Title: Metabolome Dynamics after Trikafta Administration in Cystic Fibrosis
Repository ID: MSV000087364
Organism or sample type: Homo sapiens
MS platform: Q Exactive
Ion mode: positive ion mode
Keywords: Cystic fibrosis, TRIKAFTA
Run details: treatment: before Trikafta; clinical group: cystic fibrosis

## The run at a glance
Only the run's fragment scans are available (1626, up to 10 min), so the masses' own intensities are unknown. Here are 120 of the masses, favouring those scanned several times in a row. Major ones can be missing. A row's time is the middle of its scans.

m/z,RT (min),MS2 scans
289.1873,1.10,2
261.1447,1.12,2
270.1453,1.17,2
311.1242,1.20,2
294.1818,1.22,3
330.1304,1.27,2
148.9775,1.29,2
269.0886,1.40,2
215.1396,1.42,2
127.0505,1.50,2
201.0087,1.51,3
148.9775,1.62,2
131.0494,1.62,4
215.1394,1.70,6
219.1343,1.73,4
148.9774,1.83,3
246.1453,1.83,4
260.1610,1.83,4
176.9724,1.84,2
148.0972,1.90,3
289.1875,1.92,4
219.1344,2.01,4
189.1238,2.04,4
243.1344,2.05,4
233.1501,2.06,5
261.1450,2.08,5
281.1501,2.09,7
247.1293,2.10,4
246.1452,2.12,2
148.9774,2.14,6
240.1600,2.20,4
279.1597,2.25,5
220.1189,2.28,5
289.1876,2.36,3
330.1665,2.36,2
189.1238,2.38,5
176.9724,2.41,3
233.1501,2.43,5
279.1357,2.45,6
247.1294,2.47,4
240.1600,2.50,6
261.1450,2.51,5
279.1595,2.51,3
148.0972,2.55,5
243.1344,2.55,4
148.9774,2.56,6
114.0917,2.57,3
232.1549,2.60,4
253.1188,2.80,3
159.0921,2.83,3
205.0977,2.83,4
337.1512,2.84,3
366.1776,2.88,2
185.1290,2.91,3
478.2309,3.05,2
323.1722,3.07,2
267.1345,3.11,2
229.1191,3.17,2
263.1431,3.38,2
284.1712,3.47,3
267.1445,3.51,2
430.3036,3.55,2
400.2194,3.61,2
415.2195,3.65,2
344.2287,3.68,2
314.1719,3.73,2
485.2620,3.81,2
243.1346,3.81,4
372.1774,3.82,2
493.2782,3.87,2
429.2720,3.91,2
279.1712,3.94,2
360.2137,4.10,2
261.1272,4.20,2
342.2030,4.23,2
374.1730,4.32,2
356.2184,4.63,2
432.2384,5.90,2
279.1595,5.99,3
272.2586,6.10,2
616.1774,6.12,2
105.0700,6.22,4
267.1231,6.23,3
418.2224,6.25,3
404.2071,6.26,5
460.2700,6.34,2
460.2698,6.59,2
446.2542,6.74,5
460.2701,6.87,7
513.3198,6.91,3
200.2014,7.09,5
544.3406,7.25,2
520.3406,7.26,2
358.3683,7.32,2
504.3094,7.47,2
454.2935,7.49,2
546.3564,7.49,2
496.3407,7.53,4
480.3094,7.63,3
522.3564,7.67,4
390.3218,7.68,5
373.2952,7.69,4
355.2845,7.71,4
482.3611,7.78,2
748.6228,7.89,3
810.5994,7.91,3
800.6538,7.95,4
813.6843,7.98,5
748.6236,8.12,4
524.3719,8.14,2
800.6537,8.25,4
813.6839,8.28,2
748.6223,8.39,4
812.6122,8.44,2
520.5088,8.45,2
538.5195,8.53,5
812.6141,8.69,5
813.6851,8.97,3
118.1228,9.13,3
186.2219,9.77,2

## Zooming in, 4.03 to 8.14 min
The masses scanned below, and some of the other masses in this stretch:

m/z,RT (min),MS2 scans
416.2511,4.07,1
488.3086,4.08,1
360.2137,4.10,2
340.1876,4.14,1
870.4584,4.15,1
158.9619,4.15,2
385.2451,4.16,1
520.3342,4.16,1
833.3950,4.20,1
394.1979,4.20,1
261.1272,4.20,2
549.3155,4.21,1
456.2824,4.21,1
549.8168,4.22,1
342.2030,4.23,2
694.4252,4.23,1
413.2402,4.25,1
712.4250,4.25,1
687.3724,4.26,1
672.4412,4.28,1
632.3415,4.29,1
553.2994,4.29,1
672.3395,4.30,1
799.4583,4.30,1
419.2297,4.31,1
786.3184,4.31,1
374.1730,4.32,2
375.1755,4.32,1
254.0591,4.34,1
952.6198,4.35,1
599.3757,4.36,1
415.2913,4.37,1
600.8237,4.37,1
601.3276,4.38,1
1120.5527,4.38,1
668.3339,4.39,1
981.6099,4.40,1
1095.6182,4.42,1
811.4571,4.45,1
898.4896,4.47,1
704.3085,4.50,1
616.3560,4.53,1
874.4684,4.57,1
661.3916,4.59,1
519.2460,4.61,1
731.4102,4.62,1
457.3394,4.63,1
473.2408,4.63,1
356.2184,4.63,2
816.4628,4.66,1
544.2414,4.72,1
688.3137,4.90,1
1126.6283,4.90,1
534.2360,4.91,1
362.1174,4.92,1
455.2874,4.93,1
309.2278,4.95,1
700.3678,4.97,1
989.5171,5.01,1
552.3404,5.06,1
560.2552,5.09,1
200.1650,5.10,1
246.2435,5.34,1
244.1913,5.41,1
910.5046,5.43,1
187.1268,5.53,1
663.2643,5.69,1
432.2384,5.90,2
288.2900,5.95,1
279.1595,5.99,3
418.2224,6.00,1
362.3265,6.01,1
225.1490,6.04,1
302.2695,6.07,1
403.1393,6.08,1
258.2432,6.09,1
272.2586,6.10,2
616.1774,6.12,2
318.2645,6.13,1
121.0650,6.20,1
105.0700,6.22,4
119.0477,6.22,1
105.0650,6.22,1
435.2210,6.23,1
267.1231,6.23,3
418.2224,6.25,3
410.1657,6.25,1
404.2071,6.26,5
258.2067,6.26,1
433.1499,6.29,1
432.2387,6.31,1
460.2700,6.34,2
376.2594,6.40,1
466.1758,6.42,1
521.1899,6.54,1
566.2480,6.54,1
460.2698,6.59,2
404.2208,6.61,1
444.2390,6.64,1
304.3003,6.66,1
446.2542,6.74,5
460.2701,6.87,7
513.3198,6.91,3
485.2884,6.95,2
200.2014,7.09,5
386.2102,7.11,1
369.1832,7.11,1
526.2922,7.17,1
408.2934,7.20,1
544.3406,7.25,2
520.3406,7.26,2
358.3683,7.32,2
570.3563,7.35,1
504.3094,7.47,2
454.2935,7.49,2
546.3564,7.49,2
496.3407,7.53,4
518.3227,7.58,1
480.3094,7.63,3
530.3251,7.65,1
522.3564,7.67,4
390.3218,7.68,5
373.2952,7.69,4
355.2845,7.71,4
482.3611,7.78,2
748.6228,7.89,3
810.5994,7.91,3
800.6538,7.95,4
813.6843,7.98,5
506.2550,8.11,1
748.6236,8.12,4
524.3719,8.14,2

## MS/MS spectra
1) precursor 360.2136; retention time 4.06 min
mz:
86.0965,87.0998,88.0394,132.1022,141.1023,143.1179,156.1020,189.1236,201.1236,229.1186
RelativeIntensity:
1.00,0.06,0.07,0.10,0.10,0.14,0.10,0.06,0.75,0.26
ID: Likely formula C16H29N3O6 ([M+H]+, ion C16H30N3O6+). Class: Polypeptides.
Structure candidates for C16H29N3O6 [M+H]+, most likely first: Asp-Ile-Ile, CCC(C)C(NC(=O)C(NC(=O)C(N)CC(=O)O)C(C)CC)C(=O)O: 0.11 | Asp-Leu-Ile, CCC(C)C(NC(=O)C(CC(C)C)NC(=O)C(N)CC(=O)O)C(=O)O: 0.08 | Asp-Leu-Leu, CC(C)CC(NC(=O)C(CC(C)C)NC(=O)C(N)CC(=O)O)C(=O)O: 0.07 | Asp-Ile-Leu, CCC(C)C(NC(=O)C(N)CC(=O)O)C(=O)NC(CC(C)C)C(=O)O: 0.07 | not listed: 0.67

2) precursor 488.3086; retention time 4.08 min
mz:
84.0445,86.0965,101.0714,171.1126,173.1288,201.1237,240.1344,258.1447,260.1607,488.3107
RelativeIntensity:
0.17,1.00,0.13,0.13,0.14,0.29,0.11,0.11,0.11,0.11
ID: Likely formula C22H41N5O7 ([M+H]+, ion C22H42N5O7+). A better scan would help confirm this.

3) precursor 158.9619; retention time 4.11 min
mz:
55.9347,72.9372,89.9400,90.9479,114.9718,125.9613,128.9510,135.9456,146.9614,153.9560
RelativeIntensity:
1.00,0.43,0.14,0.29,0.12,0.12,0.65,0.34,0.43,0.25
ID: Likely salt cluster ion.

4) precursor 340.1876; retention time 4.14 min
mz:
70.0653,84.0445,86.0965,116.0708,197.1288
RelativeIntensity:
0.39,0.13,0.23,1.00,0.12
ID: Tentatively CCC(C)C(NC(=O)C1CCC(=O)N1)C(=O)N1CCCC1C(=O)O or a related isomer (C16H25N3O5, [M+H]+).

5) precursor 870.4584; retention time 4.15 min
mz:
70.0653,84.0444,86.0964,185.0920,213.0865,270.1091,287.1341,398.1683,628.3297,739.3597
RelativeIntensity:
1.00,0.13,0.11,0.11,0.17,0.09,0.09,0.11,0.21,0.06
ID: Likely formula C38H63N9O14 ([M+H]+, ion C38H64N9O14+). Class: Polypeptides.

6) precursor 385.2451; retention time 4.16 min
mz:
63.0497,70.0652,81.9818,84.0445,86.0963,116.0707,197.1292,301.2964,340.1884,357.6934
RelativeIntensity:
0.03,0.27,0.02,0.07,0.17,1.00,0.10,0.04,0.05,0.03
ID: Likely formula C18H32N4O5 ([M+H]+, ion C18H33N4O5+).

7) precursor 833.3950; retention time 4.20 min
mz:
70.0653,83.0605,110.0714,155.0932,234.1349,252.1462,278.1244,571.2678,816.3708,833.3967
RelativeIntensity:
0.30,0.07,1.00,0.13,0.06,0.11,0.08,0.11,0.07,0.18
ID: Likely formula C40H52N10O10 ([M+H]+, ion C40H53N10O10+).
Structure candidates for C40H52N10O10 [M+H]+, most likely first: NC(=O)NCCCC(NC(=O)C(N)Cc1cnc[nH]1)C(=O)NC(CCC(=O)O)C(=O)NC(Cc1ccccc1)C(=O)N1CCCC1C(=O)NC(Cc1ccccc1)C(=O)O (in silico): 0.20 | not listed: 0.80

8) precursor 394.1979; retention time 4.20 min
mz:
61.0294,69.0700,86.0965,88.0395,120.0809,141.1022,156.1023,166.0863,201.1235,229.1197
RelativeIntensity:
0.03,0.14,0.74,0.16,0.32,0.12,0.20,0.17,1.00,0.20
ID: Tentatively Asp-Ile-Phe, CCC(C)C(NC(=O)C(N)CC(=O)O)C(=O)NC(Cc1ccccc1)C(=O)O or a related isomer (C19H27N3O6, [M+H]+). Class: Polypeptides.

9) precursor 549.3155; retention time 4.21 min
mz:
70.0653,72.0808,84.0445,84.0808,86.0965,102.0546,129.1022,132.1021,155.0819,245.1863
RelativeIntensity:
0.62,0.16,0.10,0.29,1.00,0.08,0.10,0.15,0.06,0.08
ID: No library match. Tentative formulas, best first: C33H45N2O3S+ 0.39; C25H41N8O6+ 0.10. Low-mass fragments fit 132.1021 C6H14NO2+, 86.0965 C5H12N+, 84.0808 C5H10N+, 72.0808 C4H10N+, 70.0653 C4H8N+.

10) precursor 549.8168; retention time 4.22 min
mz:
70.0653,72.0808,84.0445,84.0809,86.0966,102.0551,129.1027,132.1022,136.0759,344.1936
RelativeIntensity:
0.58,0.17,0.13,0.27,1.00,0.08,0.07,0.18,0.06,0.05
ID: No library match. No confident formula. Low-mass fragments fit 132.1022 C6H14NO2+, 86.0966 C5H12N+, 84.0809 C5H10N+, 72.0808 C4H10N+, 70.0653 C4H8N+.

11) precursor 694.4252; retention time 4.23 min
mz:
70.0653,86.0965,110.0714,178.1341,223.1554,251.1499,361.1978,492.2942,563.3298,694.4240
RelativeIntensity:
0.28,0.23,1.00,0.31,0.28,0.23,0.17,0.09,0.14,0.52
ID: Likely formula C32H55N9O8 ([M+H]+, ion C32H56N9O8+).

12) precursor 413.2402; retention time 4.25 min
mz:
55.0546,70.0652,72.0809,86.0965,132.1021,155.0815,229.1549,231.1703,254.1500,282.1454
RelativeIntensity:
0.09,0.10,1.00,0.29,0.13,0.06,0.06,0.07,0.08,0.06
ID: Likely formula C19H32N4O6 ([M+H]+, ion C19H33N4O6+).

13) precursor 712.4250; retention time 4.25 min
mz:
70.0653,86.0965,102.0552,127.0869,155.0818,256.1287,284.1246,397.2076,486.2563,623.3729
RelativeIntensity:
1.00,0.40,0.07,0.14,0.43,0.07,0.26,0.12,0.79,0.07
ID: Best ion formula, uncertain: C33H58N7O10+.

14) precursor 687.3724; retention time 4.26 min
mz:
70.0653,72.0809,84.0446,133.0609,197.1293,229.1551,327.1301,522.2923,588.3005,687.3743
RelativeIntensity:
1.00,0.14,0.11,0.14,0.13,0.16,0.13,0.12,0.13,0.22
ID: Likely formula C34H50N6O9 ([M+H]+, ion C34H51N6O9+). Class: Polypeptides. A better scan would help confirm this.

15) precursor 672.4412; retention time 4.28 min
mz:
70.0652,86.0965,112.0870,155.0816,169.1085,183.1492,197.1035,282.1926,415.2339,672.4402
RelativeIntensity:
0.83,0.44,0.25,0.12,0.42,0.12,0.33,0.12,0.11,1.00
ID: Best ion formula, uncertain: C30H58N9O8+.

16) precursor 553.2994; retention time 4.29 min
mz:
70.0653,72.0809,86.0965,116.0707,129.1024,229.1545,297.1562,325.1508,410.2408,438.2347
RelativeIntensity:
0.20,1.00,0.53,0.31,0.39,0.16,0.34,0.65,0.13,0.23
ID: Likely formula C25H40N6O8 ([M+H]+, ion C25H41N6O8+). Class: Polypeptides.
Structure candidates for C25H40N6O8 [M+H]+, most likely first: CC(C)CC(NC(=O)C(NC(=O)CNC(=O)CNC(=O)C1CCC(=O)N1)C(C)C)C(=O)N1CCCC1C(=O)O (in silico): 0.07 | CCC(C)C(NC(=O)C(NC(=O)CNC(=O)CNC(=O)C1CCC(=O)N1)C(C)C)C(=O)N1CCCC1C(=O)O (in silico): 0.05 | not listed: 0.88

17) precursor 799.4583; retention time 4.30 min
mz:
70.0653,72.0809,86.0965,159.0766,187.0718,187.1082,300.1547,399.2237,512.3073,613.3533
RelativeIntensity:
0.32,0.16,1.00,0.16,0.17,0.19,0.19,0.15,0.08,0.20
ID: Likely formula C36H62N8O12 ([M+H]+, ion C36H63N8O12+). Class: Carboxylic acids and derivatives.

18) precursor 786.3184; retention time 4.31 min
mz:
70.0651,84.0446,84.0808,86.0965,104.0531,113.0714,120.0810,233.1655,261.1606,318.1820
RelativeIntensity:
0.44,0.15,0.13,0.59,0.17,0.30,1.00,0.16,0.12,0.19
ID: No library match. No confident formula. Low-mass fragments fit 120.0810 C8H10N+, 113.0714 C5H9N2O+, 86.0965 C5H12N+, 84.0446 C4H6NO+, 70.0651 C4H8N+.

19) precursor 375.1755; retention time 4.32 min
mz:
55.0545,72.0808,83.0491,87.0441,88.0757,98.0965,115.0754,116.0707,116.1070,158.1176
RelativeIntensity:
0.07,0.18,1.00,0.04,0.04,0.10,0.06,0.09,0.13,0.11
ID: Best ion formula, uncertain: C19H24N3O5+. What was isolated is the M+1 isotope of that ion.

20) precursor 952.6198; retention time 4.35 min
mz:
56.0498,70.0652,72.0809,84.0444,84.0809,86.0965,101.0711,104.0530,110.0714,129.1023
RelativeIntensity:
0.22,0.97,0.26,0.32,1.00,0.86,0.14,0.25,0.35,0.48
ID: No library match. No confident formula. Low-mass fragments fit 129.1023 C6H13N2O+, 110.0714 C5H8N3+, 86.0965 C5H12N+, 84.0809 C5H10N+, 70.0652 C4H8N+.

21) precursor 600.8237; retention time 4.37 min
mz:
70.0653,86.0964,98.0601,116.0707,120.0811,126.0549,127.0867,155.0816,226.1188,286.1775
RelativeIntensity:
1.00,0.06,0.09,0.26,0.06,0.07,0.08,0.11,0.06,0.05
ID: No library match. No confident formula. Low-mass fragments fit 155.0816 C7H11N2O2+, 127.0867 C6H11N2O+, 116.0707 C5H10NO2+, 98.0601 C5H8NO+, 70.0653 C4H8N+.

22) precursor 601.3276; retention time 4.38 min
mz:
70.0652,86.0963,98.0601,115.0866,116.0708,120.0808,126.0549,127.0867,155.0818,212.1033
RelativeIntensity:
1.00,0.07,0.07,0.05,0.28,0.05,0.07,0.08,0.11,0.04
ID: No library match. No confident formula. Low-mass fragments fit 155.0818 C7H11N2O2+, 127.0867 C6H11N2O+, 126.0549 C6H8NO2+, 116.0708 C5H10NO2+, 70.0652 C4H8N+.

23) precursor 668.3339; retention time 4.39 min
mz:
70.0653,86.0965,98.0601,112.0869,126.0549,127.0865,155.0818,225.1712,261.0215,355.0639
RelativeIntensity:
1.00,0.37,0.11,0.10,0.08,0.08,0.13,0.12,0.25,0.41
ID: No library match. No confident formula. Low-mass fragments fit 155.0818 C7H11N2O2+, 112.0869 C5H10N3+, 98.0601 C5H8NO+, 86.0965 C5H12N+, 70.0653 C4H8N+.

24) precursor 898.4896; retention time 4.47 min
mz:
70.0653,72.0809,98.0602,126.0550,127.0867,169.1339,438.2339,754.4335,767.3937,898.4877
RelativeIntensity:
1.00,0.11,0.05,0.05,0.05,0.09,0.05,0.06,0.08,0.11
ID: Likely formula C40H67N9O14 ([M+H]+, ion C40H68N9O14+). Class: Polypeptides.

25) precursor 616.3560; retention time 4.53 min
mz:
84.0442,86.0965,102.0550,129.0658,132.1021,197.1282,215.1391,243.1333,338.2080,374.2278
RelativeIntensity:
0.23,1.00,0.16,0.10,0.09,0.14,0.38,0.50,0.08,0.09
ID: Likely formula C28H49N5O10 ([M+H]+, ion C28H50N5O10+).

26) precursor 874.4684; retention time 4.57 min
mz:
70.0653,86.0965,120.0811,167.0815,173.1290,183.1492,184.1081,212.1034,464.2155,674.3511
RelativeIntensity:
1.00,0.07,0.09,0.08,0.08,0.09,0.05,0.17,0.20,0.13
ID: Likely formula C41H63N9O12 ([M+H]+, ion C41H64N9O12+).

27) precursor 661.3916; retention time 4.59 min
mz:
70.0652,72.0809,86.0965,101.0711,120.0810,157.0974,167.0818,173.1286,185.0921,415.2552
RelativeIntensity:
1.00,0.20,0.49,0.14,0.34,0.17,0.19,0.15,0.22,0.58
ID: Likely formula C33H52N6O8 ([M+H]+, ion C33H53N6O8+). Class: Polypeptides.
Structure candidates for C33H52N6O8 [M+H]+, most likely first: CCC(C)C(NC(=O)C(CO)NC(=O)C1CCCN1C(=O)C(Cc1ccccc1)NC(=O)C(N)C(C)C)C(=O)NC(C(=O)O)C(C)C (in silico): 0.16 | CC(C)CC(NC(=O)C(CO)NC(=O)C1CCCN1C(=O)C(Cc1ccccc1)NC(=O)C(N)C(C)C)C(=O)NC(C(=O)O)C(C)C (in silico): 0.03 | not listed: 0.81

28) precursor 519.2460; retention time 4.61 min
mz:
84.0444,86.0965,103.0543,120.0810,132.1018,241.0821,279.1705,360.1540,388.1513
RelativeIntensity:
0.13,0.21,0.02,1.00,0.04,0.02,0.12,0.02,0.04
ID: Likely formula C25H34N4O8 ([M+H]+, ion C25H35N4O8+). Class: Polypeptides.
Structure candidates for C25H34N4O8 [M+H]+, most likely first: CC(C)CC(NC(=O)C(Cc1ccccc1)NC(=O)C(CCC(=O)O)NC(=O)C1CCC(=O)N1)C(=O)O (in silico): 0.17 | not listed: 0.83

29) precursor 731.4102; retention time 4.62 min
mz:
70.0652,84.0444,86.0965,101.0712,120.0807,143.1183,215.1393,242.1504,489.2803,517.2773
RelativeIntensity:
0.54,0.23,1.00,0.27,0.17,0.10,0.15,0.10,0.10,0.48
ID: Likely formula C35H54N8O9 ([M+H]+, ion C35H55N8O9+). Class: Polypeptides.

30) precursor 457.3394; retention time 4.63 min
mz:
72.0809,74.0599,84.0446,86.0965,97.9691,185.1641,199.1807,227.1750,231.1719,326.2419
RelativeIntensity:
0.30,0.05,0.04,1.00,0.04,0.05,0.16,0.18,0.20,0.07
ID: Likely formula C23H44N4O5 ([M+H]+, ion C23H45N4O5+).

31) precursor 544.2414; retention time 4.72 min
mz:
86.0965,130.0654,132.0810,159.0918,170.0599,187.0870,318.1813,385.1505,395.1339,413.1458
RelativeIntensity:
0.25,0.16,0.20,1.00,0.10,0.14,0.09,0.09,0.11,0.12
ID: Likely formula C26H33N5O8 ([M+H]+, ion C26H34N5O8+). Class: Polypeptides.

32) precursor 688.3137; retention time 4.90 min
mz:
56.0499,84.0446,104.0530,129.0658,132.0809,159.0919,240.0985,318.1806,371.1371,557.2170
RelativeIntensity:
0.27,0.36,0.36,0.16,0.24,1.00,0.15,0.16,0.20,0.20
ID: Likely formula C32H45N7O8S ([M+H]+, ion C32H46N7O8S+). Class: Carboxylic acids and derivatives.
Structure candidates for C32H45N7O8S [M+H]+, most likely first: CSCCC(NC(=O)C(CCC(N)=O)NC(=O)C1CCC(=O)N1)C(=O)NC(Cc1c[nH]c2ccccc12)C(=O)NC(CC(C)C)C(=O)O (in silico): 0.14 | CCC(C)C(NC(=O)C(Cc1c[nH]c2ccccc12)NC(=O)C(CCSC)NC(=O)C(CCC(N)=O)NC(=O)C1CCC(=O)N1)C(=O)O (in silico): 0.06 | not listed: 0.80

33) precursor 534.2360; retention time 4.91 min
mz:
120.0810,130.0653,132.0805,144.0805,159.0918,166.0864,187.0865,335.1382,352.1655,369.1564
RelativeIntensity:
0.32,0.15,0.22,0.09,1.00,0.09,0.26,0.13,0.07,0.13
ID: Likely formula C28H31N5O6 ([M+H]+, ion C28H32N5O6+).
Structure candidates for C28H31N5O6 [M+H]+, most likely first: CC(NC(=O)C1CCC(=O)N1)C(=O)NC(Cc1c[nH]c2ccccc12)C(=O)NC(Cc1ccccc1)C(=O)O (in silico): 0.17 | not listed: 0.83

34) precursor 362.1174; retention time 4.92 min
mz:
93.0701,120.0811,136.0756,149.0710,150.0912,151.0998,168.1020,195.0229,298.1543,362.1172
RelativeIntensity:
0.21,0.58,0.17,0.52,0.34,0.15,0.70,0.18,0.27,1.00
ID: Tentative: Omeprazole sulfone (C17H19N3O4S, [M+H]+), COc1ccc2[nH]c(S(=O)(=O)Cc3ncc(C)c(OC)c3C)nc2c1, or a close isomer. Belongs to Benzimidazoles.

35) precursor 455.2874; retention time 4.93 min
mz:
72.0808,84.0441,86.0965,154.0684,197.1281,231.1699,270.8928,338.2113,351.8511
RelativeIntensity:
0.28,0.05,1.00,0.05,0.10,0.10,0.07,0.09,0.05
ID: Likely formula C22H38N4O6 ([M+H]+, ion C22H39N4O6+).

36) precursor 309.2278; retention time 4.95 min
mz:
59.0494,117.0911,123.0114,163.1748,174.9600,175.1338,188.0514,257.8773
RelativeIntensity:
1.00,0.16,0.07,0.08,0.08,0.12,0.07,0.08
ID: Likely formula C15H32O6 ([M+H]+, ion C15H33O6+). Class: Organooxygen compounds.

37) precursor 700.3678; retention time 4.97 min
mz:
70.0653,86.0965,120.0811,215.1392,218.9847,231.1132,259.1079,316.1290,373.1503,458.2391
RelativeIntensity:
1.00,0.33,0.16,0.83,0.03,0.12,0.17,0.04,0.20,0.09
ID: Likely formula C34H49N7O9 ([M+H]+, ion C34H50N7O9+). Class: Polypeptides.
Structure candidates for C34H49N7O9 [M+H]+, most likely first: CCC(C)C(NC(=O)CNC(=O)CNC(=O)C(Cc1ccccc1)NC(=O)C1CCC(=O)N1)C(=O)N1CCCC1C(=O)NC(C(=O)O)C(C)C (in silico): 0.16 | CC(C)CC(NC(=O)CNC(=O)CNC(=O)C(Cc1ccccc1)NC(=O)C1CCC(=O)N1)C(=O)N1CCCC1C(=O)NC(C(=O)O)C(C)C (in silico): 0.06 | not listed: 0.78

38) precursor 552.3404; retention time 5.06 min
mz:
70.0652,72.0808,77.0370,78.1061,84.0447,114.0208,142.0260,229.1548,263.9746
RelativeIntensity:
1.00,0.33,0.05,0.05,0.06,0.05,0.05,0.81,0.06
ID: Ion formula C27H46N5O7+; adduct and structure open.

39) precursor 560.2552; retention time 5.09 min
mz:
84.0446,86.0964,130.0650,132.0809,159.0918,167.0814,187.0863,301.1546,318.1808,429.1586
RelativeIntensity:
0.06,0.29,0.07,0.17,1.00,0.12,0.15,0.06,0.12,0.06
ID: Likely formula C27H37N5O6S ([M+H]+, ion C27H38N5O6S+). Class: Polypeptides.
Structure candidates for C27H37N5O6S [M+H]+, most likely first: CCC(C)C(NC(=O)C(Cc1c[nH]c2ccccc12)NC(=O)C(CCSC)NC(=O)C1CCC(=O)N1)C(=O)O (in silico): 0.18 | not listed: 0.82

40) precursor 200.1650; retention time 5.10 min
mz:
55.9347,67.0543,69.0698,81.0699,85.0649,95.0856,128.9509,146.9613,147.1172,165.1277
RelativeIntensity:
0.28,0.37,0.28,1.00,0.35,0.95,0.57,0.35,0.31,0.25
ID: Ion formula C11H22NO2+; adduct and structure open.

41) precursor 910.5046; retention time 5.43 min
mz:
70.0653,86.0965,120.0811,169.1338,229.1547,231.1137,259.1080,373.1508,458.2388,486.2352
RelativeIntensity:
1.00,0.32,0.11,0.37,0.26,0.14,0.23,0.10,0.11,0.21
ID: Likely formula C45H67N9O11 ([M+H]+, ion C45H68N9O11+). Class: Polypeptides.

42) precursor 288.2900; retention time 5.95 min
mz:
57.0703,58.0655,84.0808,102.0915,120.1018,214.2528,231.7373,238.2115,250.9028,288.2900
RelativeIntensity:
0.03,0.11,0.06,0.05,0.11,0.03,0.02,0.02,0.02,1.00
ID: Likely formula C17H38NO2 ([M]+, ion C17H38NO2+).
Structure candidates for C17H38NO2 [M]+, most likely first: dodecyl-bis(2-hydroxyethyl)-methylazanium, CCCCCCCCCCCC[N+](C)(CCO)CCO: 0.50 | 2,3-dihydroxypropyl-dodecyl-dimethylazanium, CCCCCCCCCCCC[N+](C)(C)CC(O)CO: 0.06 | not listed: 0.44

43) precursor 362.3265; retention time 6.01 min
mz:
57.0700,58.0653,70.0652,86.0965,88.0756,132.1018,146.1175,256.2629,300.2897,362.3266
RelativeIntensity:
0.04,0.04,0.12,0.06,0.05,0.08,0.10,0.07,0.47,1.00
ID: Ion formula C20H44NO4+; adduct and structure open. Class: Organonitrogen compounds.

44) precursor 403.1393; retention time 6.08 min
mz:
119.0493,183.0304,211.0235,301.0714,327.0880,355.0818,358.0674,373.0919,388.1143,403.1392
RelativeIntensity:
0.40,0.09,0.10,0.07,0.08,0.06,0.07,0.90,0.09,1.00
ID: Likely formula C21H22O8 ([M+H]+, ion C21H23O8+). Class: Flavonoids.
Structure candidates for C21H22O8 [M+H]+, most likely first: COc1ccc(OC)c(-c2cc(=O)c3c(OC)c(OC)c(OC)c(OC)c3o2)c1: 0.13 | Nobiletin, COc1ccc(-c2cc(=O)c3c(OC)c(OC)c(OC)c(OC)c3o2)cc1OC: 0.07 | 2-(2,6-dimethoxyphenyl)-5,6,7,8-tetramethoxychromen-4-one, COc1cccc(OC)c1-c1cc(=O)c2c(OC)c(OC)c(OC)c(OC)c2o1: 0.05 | Hexamethylquercetagetin, COc1ccc(-c2oc3cc(OC)c(OC)c(OC)c3c(=O)c2OC)cc1OC: 0.05 | not listed: 0.70

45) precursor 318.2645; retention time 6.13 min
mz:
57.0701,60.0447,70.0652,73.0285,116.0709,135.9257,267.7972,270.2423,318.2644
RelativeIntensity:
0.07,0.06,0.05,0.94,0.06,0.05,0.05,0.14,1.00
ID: Best ion formula, uncertain: C17H36NO4+.

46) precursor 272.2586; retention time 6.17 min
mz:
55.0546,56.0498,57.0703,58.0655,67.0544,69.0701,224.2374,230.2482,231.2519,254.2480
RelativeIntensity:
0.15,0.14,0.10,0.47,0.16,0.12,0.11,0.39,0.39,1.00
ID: Likely formula C16H33NO2 ([M+H]+, ion C16H34NO2+).
Structure candidates for C16H33NO2 [M+H]+, most likely first: 2-(2-hydroxyethylamino)tetradec-3-en-1-ol, CCCCCCCCCCC=CC(CO)NCCO: 0.06 | 3-dehydrohexadecasphinganine, CCCCCCCCCCCCCC(=O)C(N)CO: 0.05 | not listed: 0.89

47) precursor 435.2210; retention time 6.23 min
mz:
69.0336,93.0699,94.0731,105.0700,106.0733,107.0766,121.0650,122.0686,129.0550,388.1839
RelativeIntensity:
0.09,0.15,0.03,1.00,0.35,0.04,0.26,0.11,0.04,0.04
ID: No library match. No confident formula. Low-mass fragments fit 121.0650 C8H9O+, 105.0700 C8H9+, 93.0699 C7H9+, 69.0336 C4H5O+.

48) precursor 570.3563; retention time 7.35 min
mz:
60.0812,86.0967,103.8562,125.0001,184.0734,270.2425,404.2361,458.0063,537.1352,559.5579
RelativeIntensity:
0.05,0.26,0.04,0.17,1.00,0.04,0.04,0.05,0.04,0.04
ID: Ion formula C30H53NO7P+; adduct and structure open. Class: Glycerophospholipids.

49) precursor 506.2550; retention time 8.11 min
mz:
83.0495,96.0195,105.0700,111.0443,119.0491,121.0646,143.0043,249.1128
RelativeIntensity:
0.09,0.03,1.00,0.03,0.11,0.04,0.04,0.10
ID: Best ion formula, uncertain: C30H36NO6+.

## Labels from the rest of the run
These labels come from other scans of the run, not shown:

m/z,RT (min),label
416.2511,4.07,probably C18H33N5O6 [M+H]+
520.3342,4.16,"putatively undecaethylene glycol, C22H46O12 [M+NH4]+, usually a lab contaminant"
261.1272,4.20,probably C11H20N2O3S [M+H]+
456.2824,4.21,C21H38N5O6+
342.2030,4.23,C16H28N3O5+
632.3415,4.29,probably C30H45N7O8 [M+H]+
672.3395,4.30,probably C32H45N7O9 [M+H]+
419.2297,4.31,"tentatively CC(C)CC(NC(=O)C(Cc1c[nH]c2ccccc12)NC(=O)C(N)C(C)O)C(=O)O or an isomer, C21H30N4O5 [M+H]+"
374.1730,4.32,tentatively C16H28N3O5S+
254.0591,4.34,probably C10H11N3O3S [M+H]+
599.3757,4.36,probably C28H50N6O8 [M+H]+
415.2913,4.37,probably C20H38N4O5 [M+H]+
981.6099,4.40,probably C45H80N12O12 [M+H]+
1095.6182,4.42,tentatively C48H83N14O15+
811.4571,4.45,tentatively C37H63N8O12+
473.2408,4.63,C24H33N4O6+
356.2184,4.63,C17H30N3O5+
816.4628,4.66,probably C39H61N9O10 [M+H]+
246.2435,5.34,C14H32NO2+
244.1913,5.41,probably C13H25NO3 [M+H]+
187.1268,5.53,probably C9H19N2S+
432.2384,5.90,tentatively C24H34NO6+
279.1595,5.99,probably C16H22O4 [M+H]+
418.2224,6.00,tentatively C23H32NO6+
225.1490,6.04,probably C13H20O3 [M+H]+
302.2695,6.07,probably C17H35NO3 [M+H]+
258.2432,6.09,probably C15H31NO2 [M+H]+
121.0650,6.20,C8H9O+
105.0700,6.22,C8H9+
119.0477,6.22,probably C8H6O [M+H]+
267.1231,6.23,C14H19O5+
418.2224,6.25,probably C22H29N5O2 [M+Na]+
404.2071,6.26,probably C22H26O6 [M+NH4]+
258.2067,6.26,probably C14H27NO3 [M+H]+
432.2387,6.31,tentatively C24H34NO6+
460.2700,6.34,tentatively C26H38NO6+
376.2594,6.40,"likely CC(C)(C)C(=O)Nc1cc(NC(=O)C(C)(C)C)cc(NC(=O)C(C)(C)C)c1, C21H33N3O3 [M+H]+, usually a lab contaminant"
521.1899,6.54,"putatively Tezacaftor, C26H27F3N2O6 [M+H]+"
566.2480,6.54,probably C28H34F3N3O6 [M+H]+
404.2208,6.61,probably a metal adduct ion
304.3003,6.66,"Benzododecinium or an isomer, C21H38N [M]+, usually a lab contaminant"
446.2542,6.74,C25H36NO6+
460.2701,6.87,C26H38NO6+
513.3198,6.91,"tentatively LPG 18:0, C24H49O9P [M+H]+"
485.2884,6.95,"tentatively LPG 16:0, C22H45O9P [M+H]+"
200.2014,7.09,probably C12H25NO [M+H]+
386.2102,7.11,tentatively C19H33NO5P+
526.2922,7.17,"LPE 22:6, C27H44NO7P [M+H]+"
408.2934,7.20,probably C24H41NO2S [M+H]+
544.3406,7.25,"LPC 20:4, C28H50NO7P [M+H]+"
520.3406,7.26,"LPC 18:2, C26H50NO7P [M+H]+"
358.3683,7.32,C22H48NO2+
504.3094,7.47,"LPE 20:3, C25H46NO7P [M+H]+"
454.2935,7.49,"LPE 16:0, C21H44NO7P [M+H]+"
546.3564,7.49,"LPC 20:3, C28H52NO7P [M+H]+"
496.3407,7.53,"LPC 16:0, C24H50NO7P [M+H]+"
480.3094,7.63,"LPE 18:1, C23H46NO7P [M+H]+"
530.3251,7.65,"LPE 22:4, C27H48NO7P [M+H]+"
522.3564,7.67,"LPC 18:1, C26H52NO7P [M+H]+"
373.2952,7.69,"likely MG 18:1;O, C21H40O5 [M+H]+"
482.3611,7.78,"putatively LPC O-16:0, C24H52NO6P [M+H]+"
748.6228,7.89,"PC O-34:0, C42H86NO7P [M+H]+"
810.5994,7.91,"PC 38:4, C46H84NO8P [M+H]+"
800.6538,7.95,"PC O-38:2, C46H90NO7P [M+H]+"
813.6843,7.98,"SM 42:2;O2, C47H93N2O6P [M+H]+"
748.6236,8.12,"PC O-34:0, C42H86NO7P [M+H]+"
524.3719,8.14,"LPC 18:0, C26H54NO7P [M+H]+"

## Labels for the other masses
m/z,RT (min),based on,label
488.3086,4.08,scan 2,probably C22H41N5O7 [M+H]+
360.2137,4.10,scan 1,probably C16H29N3O6 [M+H]+
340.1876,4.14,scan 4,"tentatively CCC(C)C(NC(=O)C1CCC(=O)N1)C(=O)N1CCCC1C(=O)O or an isomer, C16H25N3O5 [M+H]+"
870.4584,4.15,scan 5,probably C38H63N9O14 [M+H]+
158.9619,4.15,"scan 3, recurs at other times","probably a salt cluster ion (perhaps background, or a peak's tail)"
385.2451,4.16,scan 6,probably C18H32N4O5 [M+H]+
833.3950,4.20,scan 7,probably C40H52N10O10 [M+H]+
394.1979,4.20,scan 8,"tentatively Asp-Ile-Phe or an isomer, C19H27N3O6 [M+H]+"
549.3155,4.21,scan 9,unlabelled
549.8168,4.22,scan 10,unlabelled
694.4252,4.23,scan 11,probably C32H55N9O8 [M+H]+
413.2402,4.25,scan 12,probably C19H32N4O6 [M+H]+
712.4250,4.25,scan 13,tentatively C33H58N7O10+
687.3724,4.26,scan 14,probably C34H50N6O9 [M+H]+
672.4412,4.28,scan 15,tentatively C30H58N9O8+
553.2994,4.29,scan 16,probably C25H40N6O8 [M+H]+
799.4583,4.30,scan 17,probably C36H62N8O12 [M+H]+
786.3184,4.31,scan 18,unlabelled
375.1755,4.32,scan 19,perhaps an isotope peak of C19H24N3O5+
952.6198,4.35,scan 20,unlabelled
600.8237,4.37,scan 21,unlabelled
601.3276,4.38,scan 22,unlabelled
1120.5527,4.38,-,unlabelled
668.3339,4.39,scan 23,unlabelled
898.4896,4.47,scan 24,probably C40H67N9O14 [M+H]+
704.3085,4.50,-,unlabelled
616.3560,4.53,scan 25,probably C28H49N5O10 [M+H]+
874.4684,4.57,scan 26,probably C41H63N9O12 [M+H]+
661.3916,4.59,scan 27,probably C33H52N6O8 [M+H]+
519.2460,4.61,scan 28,probably C25H34N4O8 [M+H]+
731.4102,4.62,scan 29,probably C35H54N8O9 [M+H]+
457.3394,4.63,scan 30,probably C23H44N4O5 [M+H]+
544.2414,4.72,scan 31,probably C26H33N5O8 [M+H]+
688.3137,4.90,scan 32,probably C32H45N7O8S [M+H]+
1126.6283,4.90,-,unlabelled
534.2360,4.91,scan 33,probably C28H31N5O6 [M+H]+
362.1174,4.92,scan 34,"tentatively Omeprazole sulfone or an isomer, C17H19N3O4S [M+H]+"
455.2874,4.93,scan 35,probably C22H38N4O6 [M+H]+
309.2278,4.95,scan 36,probably C15H32O6 [M+H]+
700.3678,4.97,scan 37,probably C34H49N7O9 [M+H]+
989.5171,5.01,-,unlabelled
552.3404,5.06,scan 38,C27H46N5O7+
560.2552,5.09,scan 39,probably C27H37N5O6S [M+H]+
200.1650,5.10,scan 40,C11H22NO2+
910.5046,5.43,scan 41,probably C45H67N9O11 [M+H]+
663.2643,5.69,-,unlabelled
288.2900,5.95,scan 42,probably C17H38NO2 [M]+
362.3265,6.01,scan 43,C20H44NO4+
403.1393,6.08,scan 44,probably C21H22O8 [M+H]+
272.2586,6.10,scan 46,probably C16H33NO2 [M+H]+
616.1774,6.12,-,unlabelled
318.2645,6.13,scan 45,tentatively C17H36NO4+
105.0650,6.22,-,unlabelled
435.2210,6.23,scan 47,unlabelled
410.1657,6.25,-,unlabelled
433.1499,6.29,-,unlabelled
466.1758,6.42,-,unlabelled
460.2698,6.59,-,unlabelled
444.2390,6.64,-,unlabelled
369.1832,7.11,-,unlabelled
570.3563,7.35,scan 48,C30H53NO7P+
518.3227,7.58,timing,probably [M+Na]+ of the molecule that gives 496.3407 (LPC 16:0)
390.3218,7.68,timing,probably [M+NH4]+ of the molecule that gives 373.2952 (likely MG 18:1;O)
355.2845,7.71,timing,probably [M+H-H2O]+ of the molecule that gives 373.2952 (likely MG 18:1;O)
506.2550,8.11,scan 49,tentatively C30H36NO6+

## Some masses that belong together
- At 7.53 min, 2 masses probably come from one molecule, LPC 16:0 (C24H50NO7P): 496.3407 [M+H]+ and 518.3227 [M+Na]+.
- At 7.69 min, 3 masses probably come from one molecule, likely MG 18:1;O (C21H40O5): 373.2952 [M+H]+, 390.3218 [M+NH4]+ and 355.2845 [M+H-H2O]+.